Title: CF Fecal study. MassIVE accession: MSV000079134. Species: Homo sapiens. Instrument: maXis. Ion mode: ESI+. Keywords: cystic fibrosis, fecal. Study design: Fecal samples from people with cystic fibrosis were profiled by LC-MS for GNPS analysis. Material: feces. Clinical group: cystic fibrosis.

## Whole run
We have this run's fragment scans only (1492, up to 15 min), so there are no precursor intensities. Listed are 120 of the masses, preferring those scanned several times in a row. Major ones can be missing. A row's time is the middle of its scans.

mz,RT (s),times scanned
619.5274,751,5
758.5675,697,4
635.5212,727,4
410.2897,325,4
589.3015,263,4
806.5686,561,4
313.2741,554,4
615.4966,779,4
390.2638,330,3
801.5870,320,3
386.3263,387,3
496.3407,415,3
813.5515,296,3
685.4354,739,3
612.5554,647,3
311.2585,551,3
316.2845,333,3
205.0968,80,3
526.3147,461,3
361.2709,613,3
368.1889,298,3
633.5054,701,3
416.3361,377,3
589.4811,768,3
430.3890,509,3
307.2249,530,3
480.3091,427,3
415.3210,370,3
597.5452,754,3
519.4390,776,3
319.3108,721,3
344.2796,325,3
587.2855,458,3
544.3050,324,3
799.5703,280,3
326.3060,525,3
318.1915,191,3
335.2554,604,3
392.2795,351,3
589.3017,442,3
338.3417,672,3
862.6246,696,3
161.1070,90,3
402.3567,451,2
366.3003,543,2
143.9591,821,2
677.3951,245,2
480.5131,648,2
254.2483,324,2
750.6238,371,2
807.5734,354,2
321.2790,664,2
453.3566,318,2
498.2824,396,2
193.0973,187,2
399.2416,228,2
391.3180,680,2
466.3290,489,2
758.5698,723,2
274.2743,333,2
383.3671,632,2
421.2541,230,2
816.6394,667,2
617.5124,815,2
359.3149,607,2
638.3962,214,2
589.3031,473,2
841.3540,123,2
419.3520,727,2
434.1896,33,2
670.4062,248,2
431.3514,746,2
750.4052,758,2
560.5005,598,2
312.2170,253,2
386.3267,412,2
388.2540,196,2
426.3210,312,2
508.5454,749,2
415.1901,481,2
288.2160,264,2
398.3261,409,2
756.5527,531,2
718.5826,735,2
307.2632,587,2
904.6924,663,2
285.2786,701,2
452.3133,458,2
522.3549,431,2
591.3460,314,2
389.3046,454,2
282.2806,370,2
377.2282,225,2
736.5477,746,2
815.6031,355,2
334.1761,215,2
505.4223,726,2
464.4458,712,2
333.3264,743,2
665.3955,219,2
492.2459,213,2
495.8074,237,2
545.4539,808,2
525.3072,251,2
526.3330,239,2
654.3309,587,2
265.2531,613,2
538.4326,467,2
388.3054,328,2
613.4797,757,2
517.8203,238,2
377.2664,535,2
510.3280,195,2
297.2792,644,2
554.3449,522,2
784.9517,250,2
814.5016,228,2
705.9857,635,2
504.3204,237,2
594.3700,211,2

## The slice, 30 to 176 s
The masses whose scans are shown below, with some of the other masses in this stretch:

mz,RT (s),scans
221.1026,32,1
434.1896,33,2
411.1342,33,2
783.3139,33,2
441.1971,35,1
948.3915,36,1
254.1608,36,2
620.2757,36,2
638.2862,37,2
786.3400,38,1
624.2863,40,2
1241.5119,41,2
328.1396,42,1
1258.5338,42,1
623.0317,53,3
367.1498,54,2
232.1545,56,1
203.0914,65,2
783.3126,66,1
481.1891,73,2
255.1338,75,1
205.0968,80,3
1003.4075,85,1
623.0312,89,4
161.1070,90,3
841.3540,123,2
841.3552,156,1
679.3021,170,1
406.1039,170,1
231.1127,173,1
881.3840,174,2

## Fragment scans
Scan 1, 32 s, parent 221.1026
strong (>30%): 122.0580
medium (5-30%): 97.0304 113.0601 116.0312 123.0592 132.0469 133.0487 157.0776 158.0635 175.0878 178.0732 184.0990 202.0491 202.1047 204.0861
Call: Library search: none. Ranked ion formulas (unconfirmed): C9H17O6+ 0.15. By mass alone: 113.0601 C6H9O2+.

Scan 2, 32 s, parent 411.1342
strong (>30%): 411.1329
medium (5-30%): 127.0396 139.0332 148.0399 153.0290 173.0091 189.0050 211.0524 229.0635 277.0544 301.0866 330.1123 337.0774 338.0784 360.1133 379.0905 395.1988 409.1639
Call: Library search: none. No formula scored well. By mass alone: 153.0290 C6H5N2O3+, 127.0396 C6H7O3+.

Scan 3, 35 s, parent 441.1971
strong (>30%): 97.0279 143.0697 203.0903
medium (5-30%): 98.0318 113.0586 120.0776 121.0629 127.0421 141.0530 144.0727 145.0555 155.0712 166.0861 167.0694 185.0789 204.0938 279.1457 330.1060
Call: Best ion formula, uncertain: C18H33O12+.
Fragment ions: 203.0903 = C9H15O5+; 167.0694 = C9H11O3+; 155.0712 = C8H11O3+; 143.0697 = C7H11O3+; 113.0586 = C6H9O2+; 97.0279 = C5H5O2+

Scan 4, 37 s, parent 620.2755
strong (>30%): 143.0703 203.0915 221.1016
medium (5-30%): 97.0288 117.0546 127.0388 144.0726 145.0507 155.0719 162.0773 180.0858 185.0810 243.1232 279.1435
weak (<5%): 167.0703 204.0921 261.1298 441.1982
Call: C24H46NO17+; most likely C24H42O17 as [M+NH4]+. No structure assigned. This scan alone may not settle the call.
Fragment ions: 441.1982 = C18H33O12+; 279.1435 = C12H23O7+; 243.1232 = C12H19O5+; 221.1016 = C9H17O6+; 203.0915 = C9H15O5+; 185.0810 = C9H13O4+; 180.0858 = C6H14NO5+; 167.0703 = C9H11O3+; 143.0703 = C7H11O3+; 127.0388 = C6H7O3+; 117.0546 = C5H9O3+; 97.0288 = C5H5O2+

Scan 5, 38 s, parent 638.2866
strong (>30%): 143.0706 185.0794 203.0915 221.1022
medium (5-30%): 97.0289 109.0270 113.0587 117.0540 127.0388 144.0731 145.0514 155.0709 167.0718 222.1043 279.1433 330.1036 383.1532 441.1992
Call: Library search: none. No formula scored well. By mass alone: 155.0709 C8H11O3+, 117.0540 C5H9O3+, 97.0289 C5H5O2+.

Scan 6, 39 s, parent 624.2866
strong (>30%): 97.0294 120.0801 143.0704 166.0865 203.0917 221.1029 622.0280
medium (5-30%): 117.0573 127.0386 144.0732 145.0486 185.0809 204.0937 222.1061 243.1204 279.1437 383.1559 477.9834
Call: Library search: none. No formula scored well. By mass alone: 120.0801 C8H10N+, 97.0294 C5H5O2+.

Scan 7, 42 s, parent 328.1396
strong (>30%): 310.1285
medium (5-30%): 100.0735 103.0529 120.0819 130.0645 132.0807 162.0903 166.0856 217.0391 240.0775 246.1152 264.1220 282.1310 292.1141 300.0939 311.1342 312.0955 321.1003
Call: C15H22NO7+; most likely C15H21NO7 as [M+H]+. No structure assigned.
Fragment ions: 310.1285 = C15H20NO6+; 264.1220 = C14H18NO4+; 166.0856 = C9H12NO2+; 162.0903 = C10H12NO+; 132.0807 = C9H10N+; 130.0645 = C9H8N+; 103.0529 = C8H7+

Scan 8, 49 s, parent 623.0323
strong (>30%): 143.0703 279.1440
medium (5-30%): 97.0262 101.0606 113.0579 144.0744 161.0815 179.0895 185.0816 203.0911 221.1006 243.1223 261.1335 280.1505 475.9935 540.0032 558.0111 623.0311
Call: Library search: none. No formula scored well. By mass alone: 101.0606 C5H9O2+.

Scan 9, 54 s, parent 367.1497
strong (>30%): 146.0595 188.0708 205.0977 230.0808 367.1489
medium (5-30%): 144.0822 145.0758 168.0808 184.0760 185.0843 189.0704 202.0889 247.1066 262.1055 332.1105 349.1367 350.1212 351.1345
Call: C17H23N2O7+; most likely C17H22N2O7 as [M+H]+. No structure assigned.
Fragment ions: 367.1489 = C17H23N2O7+ precursor; 350.1212 = C17H20NO7+; 349.1367 = C17H21N2O6+; 332.1105 = C17H18NO6+; 262.1055 = C14H16NO4+; 247.1066 = C13H15N2O3+; 230.0808 = C13H12NO3+; 205.0977 = C11H13N2O2+; 189.0704 = C15H9+; 188.0708 = C11H10NO2+; 184.0760 = C12H10NO+; 168.0808 = C12H10N+; 146.0595 = C9H8NO+; 145.0758 = C9H9N2+
Chance of each structure for C17H22N2O7 [M+H]+: Tryptophan 2-C-mannoside, NC(Cc1c(C2OC(CO)C(O)C(O)C2O)[nH]c2ccccc12)C(=O)O: 0.29; 1-beta-D-Glucopyranosyl-L-tryptophan, NC(Cc1cn(C2OC(CO)C(O)C(O)C2O)c2ccccc12)C(=O)O: 0.09; NC(Cc1c[nH]c2ccccc12)C(=O)OC1C(O)OC(CO)C(O)C1O: 0.04; not listed: 0.58

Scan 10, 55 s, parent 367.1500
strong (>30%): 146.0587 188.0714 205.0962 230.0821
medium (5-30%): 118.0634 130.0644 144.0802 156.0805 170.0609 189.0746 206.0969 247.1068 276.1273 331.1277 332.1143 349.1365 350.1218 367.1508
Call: C17H23N2O7+; most likely C17H22N2O7 as [M+H]+. No structure assigned.
Fragment ions: 367.1508 = C17H23N2O7+ precursor; 350.1218 = C17H20NO7+; 349.1365 = C17H21N2O6+; 332.1143 = C17H18NO6+; 331.1277 = C17H19N2O5+; 247.1068 = C13H15N2O3+; 230.0821 = C13H12NO3+; 205.0962 = C11H13N2O2+; 188.0714 = C11H10NO2+; 170.0609 = C11H8NO+; 156.0805 = C11H10N+; 146.0587 = C9H8NO+; 144.0802 = C10H10N+; 130.0644 = C9H8N+
Chance of each structure for C17H22N2O7 [M+H]+: Tryptophan 2-C-mannoside, NC(Cc1c(C2OC(CO)C(O)C(O)C2O)[nH]c2ccccc12)C(=O)O: 0.29; 1-beta-D-Glucopyranosyl-L-tryptophan, NC(Cc1cn(C2OC(CO)C(O)C(O)C2O)c2ccccc12)C(=O)O: 0.09; NC(Cc1c[nH]c2ccccc12)C(=O)OC1C(O)OC(CO)C(O)C1O: 0.04; not listed: 0.58

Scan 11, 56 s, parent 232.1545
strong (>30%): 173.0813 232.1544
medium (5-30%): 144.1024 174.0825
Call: Ion formula C11H22NO4+; adduct and structure open.
Fragment ions: 232.1544 = C11H22NO4+ precursor; 173.0813 = C8H13O4+; 144.1024 = C7H14NO2+

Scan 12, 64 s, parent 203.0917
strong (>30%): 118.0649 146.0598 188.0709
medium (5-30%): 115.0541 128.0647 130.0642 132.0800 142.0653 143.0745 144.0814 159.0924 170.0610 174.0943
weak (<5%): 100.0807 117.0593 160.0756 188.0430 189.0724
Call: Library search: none. No formula scored well. By mass alone: 118.0649 C8H8N+.

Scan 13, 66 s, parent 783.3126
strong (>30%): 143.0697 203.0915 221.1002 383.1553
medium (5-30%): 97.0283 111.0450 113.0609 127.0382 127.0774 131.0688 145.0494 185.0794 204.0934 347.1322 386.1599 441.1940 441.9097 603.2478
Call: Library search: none. No formula scored well. Neutral losses: C6H12O6 to 603.2478. By mass alone: 111.0450 C6H7O2+.

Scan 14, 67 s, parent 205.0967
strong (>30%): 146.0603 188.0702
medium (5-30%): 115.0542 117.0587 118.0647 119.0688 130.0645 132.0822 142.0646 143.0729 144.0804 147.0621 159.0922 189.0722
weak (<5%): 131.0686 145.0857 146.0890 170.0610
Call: [M+H]+ of Tryptophan (C11H12N2O2); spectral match. NC(Cc1c[nH]c2ccccc12)C(=O)O.
Fragment ions: 188.0702 = C11H10NO2+; 170.0610 = C11H8NO+; 159.0922 = C10H11N2+ tryptophan immonium; 146.0603 = C9H8NO+; 144.0804 = C10H10N+; 143.0729 = C10H9N+•; 142.0646 = C10H8N+; 130.0645 = C9H8N+ indolylmethyl (quinolinium); 118.0647 = C8H8N+; 115.0542 = C9H7+

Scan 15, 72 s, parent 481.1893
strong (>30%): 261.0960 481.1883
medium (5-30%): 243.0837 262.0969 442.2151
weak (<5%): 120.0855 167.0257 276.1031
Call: C18H34NaO13+; most likely C18H34O13 as [M+Na]+. No structure assigned.
Fragment ions: 481.1883 = C18H34NaO13+ precursor; 243.0837 = C9H16NaO6+

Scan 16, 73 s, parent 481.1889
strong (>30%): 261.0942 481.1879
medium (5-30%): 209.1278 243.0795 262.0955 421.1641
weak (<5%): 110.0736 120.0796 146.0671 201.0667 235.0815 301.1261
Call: C18H34NaO13+; most likely C18H34O13 as [M+Na]+. No structure assigned.
Fragment ions: 481.1879 = C18H34NaO13+ precursor; 301.1261 = C12H22NaO7+; 261.0942 = C9H18NaO7+; 235.0815 = C9H15O7+

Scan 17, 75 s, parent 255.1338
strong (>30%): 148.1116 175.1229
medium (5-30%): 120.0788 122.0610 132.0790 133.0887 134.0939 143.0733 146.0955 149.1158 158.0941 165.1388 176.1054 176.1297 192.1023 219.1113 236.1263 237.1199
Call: Tentatively pyrraline, NC(CCCCn1c(C=O)ccc1CO)C(=O)O (C12H18N2O4, [M+H]+).
Fragment ions: 219.1113 = C12H15N2O2+; 192.1023 = C11H14NO2+; 176.1054 = C11H14NO+; 175.1229 = C11H15N2+; 165.1388 = C10H17N2+; 148.1116 = C10H14N+; 146.0955 = C10H12N+; 133.0887 = C9H11N+•; 122.0610 = C7H8NO+
Chance of each structure for C12H18N2O4 [M+H]+: pyrraline, NC(CCCCn1c(C=O)ccc1CO)C(=O)O: 0.67; NC(CCCCc1cc(CO)[nH]c1C=O)C(=O)O: 0.04; not listed: 0.29

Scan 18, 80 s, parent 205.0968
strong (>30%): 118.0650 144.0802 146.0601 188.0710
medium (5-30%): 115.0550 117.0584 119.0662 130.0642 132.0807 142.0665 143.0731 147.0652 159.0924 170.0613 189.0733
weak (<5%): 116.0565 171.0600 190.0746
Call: C11H12N2O2, seen as [M+H]+. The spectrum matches Tryptophan, NC(Cc1c[nH]c2ccccc12)C(=O)O (MSI level 2).
Fragment ions: 188.0710 = C11H10NO2+; 159.0924 = C10H11N2+ tryptophan immonium; 146.0601 = C9H8NO+; 144.0802 = C10H10N+; 143.0731 = C10H9N+•; 132.0807 = C9H10N+; 130.0642 = C9H8N+ indolylmethyl (quinolinium); 118.0650 = C8H8N+; 117.0584 = C8H7N+•; 115.0550 = C9H7+

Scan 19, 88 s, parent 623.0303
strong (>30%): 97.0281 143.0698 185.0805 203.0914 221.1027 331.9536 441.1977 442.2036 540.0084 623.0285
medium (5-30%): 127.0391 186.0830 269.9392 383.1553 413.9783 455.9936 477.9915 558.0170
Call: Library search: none. No formula scored well.

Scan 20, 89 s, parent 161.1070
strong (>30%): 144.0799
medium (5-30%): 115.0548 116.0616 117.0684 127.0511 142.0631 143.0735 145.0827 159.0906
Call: [M+H]+ of C10H12N2, probably Tryptamine, NCCc1c[nH]c2ccccc12. Likely class: Indoles and derivatives.
Fragment ions: 144.0799 = C10H10N+; 143.0735 = C10H9N+•; 115.0548 = C9H7+
Chance of each structure for C10H12N2 [M+H]+: Tryptamine, NCCc1c[nH]c2ccccc12: 0.82; not listed: 0.18

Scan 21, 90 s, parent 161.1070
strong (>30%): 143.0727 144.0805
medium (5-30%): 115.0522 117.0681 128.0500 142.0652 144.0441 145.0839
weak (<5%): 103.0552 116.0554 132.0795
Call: [M+H]+ of C10H12N2, probably Tryptamine, NCCc1c[nH]c2ccccc12.
Fragment ions: 144.0805 = C10H10N+; 143.0727 = C10H9N+•
Chance of each structure for C10H12N2 [M+H]+: Tryptamine, NCCc1c[nH]c2ccccc12: 0.82; not listed: 0.18

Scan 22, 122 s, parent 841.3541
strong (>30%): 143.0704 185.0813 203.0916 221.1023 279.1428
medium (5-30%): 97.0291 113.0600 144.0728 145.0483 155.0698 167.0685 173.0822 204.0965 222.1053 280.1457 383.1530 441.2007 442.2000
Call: C33H61O24+; most likely C33H60O24 as [M+H]+. No structure assigned.
Fragment ions: 383.1530 = C15H27O11+; 279.1428 = C12H23O7+; 221.1023 = C9H17O6+; 203.0916 = C9H15O5+; 185.0813 = C9H13O4+; 155.0698 = C8H11O3+; 145.0483 = C6H9O4+; 143.0704 = C7H11O3+; 113.0600 = C6H9O2+; 97.0291 = C5H5O2+

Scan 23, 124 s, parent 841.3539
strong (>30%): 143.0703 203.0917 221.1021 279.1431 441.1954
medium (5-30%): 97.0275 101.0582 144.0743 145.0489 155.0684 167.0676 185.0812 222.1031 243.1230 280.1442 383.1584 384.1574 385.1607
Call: C33H61O24+; most likely C33H60O24 as [M+H]+. No structure assigned.
Fragment ions: 441.1954 = C18H33O12+; 385.1607 = C29H21O+; 384.1574 = C22H24O6+•; 279.1431 = C12H23O7+; 243.1230 = C12H19O5+; 221.1021 = C9H17O6+; 203.0917 = C9H15O5+; 185.0812 = C9H13O4+; 145.0489 = C6H9O4+; 143.0703 = C7H11O3+; 97.0275 = C5H5O2+

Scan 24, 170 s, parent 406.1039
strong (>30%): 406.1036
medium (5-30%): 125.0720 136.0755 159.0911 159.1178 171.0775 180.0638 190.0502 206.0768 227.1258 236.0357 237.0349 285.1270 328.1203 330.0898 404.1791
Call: Formula C16H18F3N3O4S ([M+H]+), rings plus double bonds: 8. No structure assigned.
Fragment ions: 406.1036 = C16H19F3N3O4S+ precursor; 159.0911 = C10H11N2+; 125.0720 = C3H10FN2O2+

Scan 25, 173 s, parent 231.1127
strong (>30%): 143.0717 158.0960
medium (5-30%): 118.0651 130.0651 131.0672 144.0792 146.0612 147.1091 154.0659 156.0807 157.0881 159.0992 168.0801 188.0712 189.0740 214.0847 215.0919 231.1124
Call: [M+H]+, C13H14N2O2, CC1NC(C(=O)O)Cc2c1[nH]c1ccccc21, Tetrahydroharman-3-carboxylic acid [level 2].
Fragment ions: 231.1124 = C13H15N2O2+ precursor; 214.0847 = C13H12NO2+; 188.0712 = C11H10NO2+; 168.0801 = C12H10N+; 158.0960 = C11H12N+; 157.0881 = C11H11N+•; 156.0807 = C11H10N+; 154.0659 = C11H8N+; 143.0717 = C10H9N+•; 130.0651 = C9H8N+ indolylmethyl (quinolinium); 118.0651 = C8H8N+

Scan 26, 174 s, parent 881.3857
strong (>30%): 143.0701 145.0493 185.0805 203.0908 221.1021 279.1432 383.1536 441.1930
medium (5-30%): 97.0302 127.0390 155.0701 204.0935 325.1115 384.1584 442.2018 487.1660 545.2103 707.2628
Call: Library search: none. No formula scored well.

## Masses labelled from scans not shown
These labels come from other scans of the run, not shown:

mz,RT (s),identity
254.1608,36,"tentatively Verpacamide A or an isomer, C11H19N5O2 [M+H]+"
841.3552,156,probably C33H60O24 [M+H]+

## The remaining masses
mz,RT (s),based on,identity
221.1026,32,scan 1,unassigned
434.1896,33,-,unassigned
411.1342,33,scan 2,unassigned
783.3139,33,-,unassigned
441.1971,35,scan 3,tentatively C18H33O12+
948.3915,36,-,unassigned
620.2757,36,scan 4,probably C24H42O17 [M+NH4]+
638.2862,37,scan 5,unassigned
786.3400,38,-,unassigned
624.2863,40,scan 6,unassigned
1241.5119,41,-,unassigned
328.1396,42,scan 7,probably C15H21NO7 [M+H]+
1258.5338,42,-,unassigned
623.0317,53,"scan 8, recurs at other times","unassigned (perhaps background, or a peak's tail)"
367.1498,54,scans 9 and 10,probably C17H22N2O7 [M+H]+
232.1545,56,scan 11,C11H22NO4+
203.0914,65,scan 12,unassigned
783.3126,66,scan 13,unassigned
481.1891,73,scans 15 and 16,probably C18H34O13 [M+Na]+
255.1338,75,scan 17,"tentatively pyrraline, C12H18N2O4 [M+H]+"
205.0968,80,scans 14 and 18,"putatively Tryptophan, C11H12N2O2 [M+H]+"
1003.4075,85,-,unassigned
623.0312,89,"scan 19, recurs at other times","unassigned (perhaps background, or a peak's tail)"
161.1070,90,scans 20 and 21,"likely Tryptamine, C10H12N2 [M+H]+"
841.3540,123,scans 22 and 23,probably C33H60O24 [M+H]+
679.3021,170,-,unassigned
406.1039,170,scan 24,probably C16H18F3N3O4S [M+H]+
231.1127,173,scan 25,"putatively Tetrahydroharman-3-carboxylic acid, C13H14N2O2 [M+H]+"
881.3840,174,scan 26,unassigned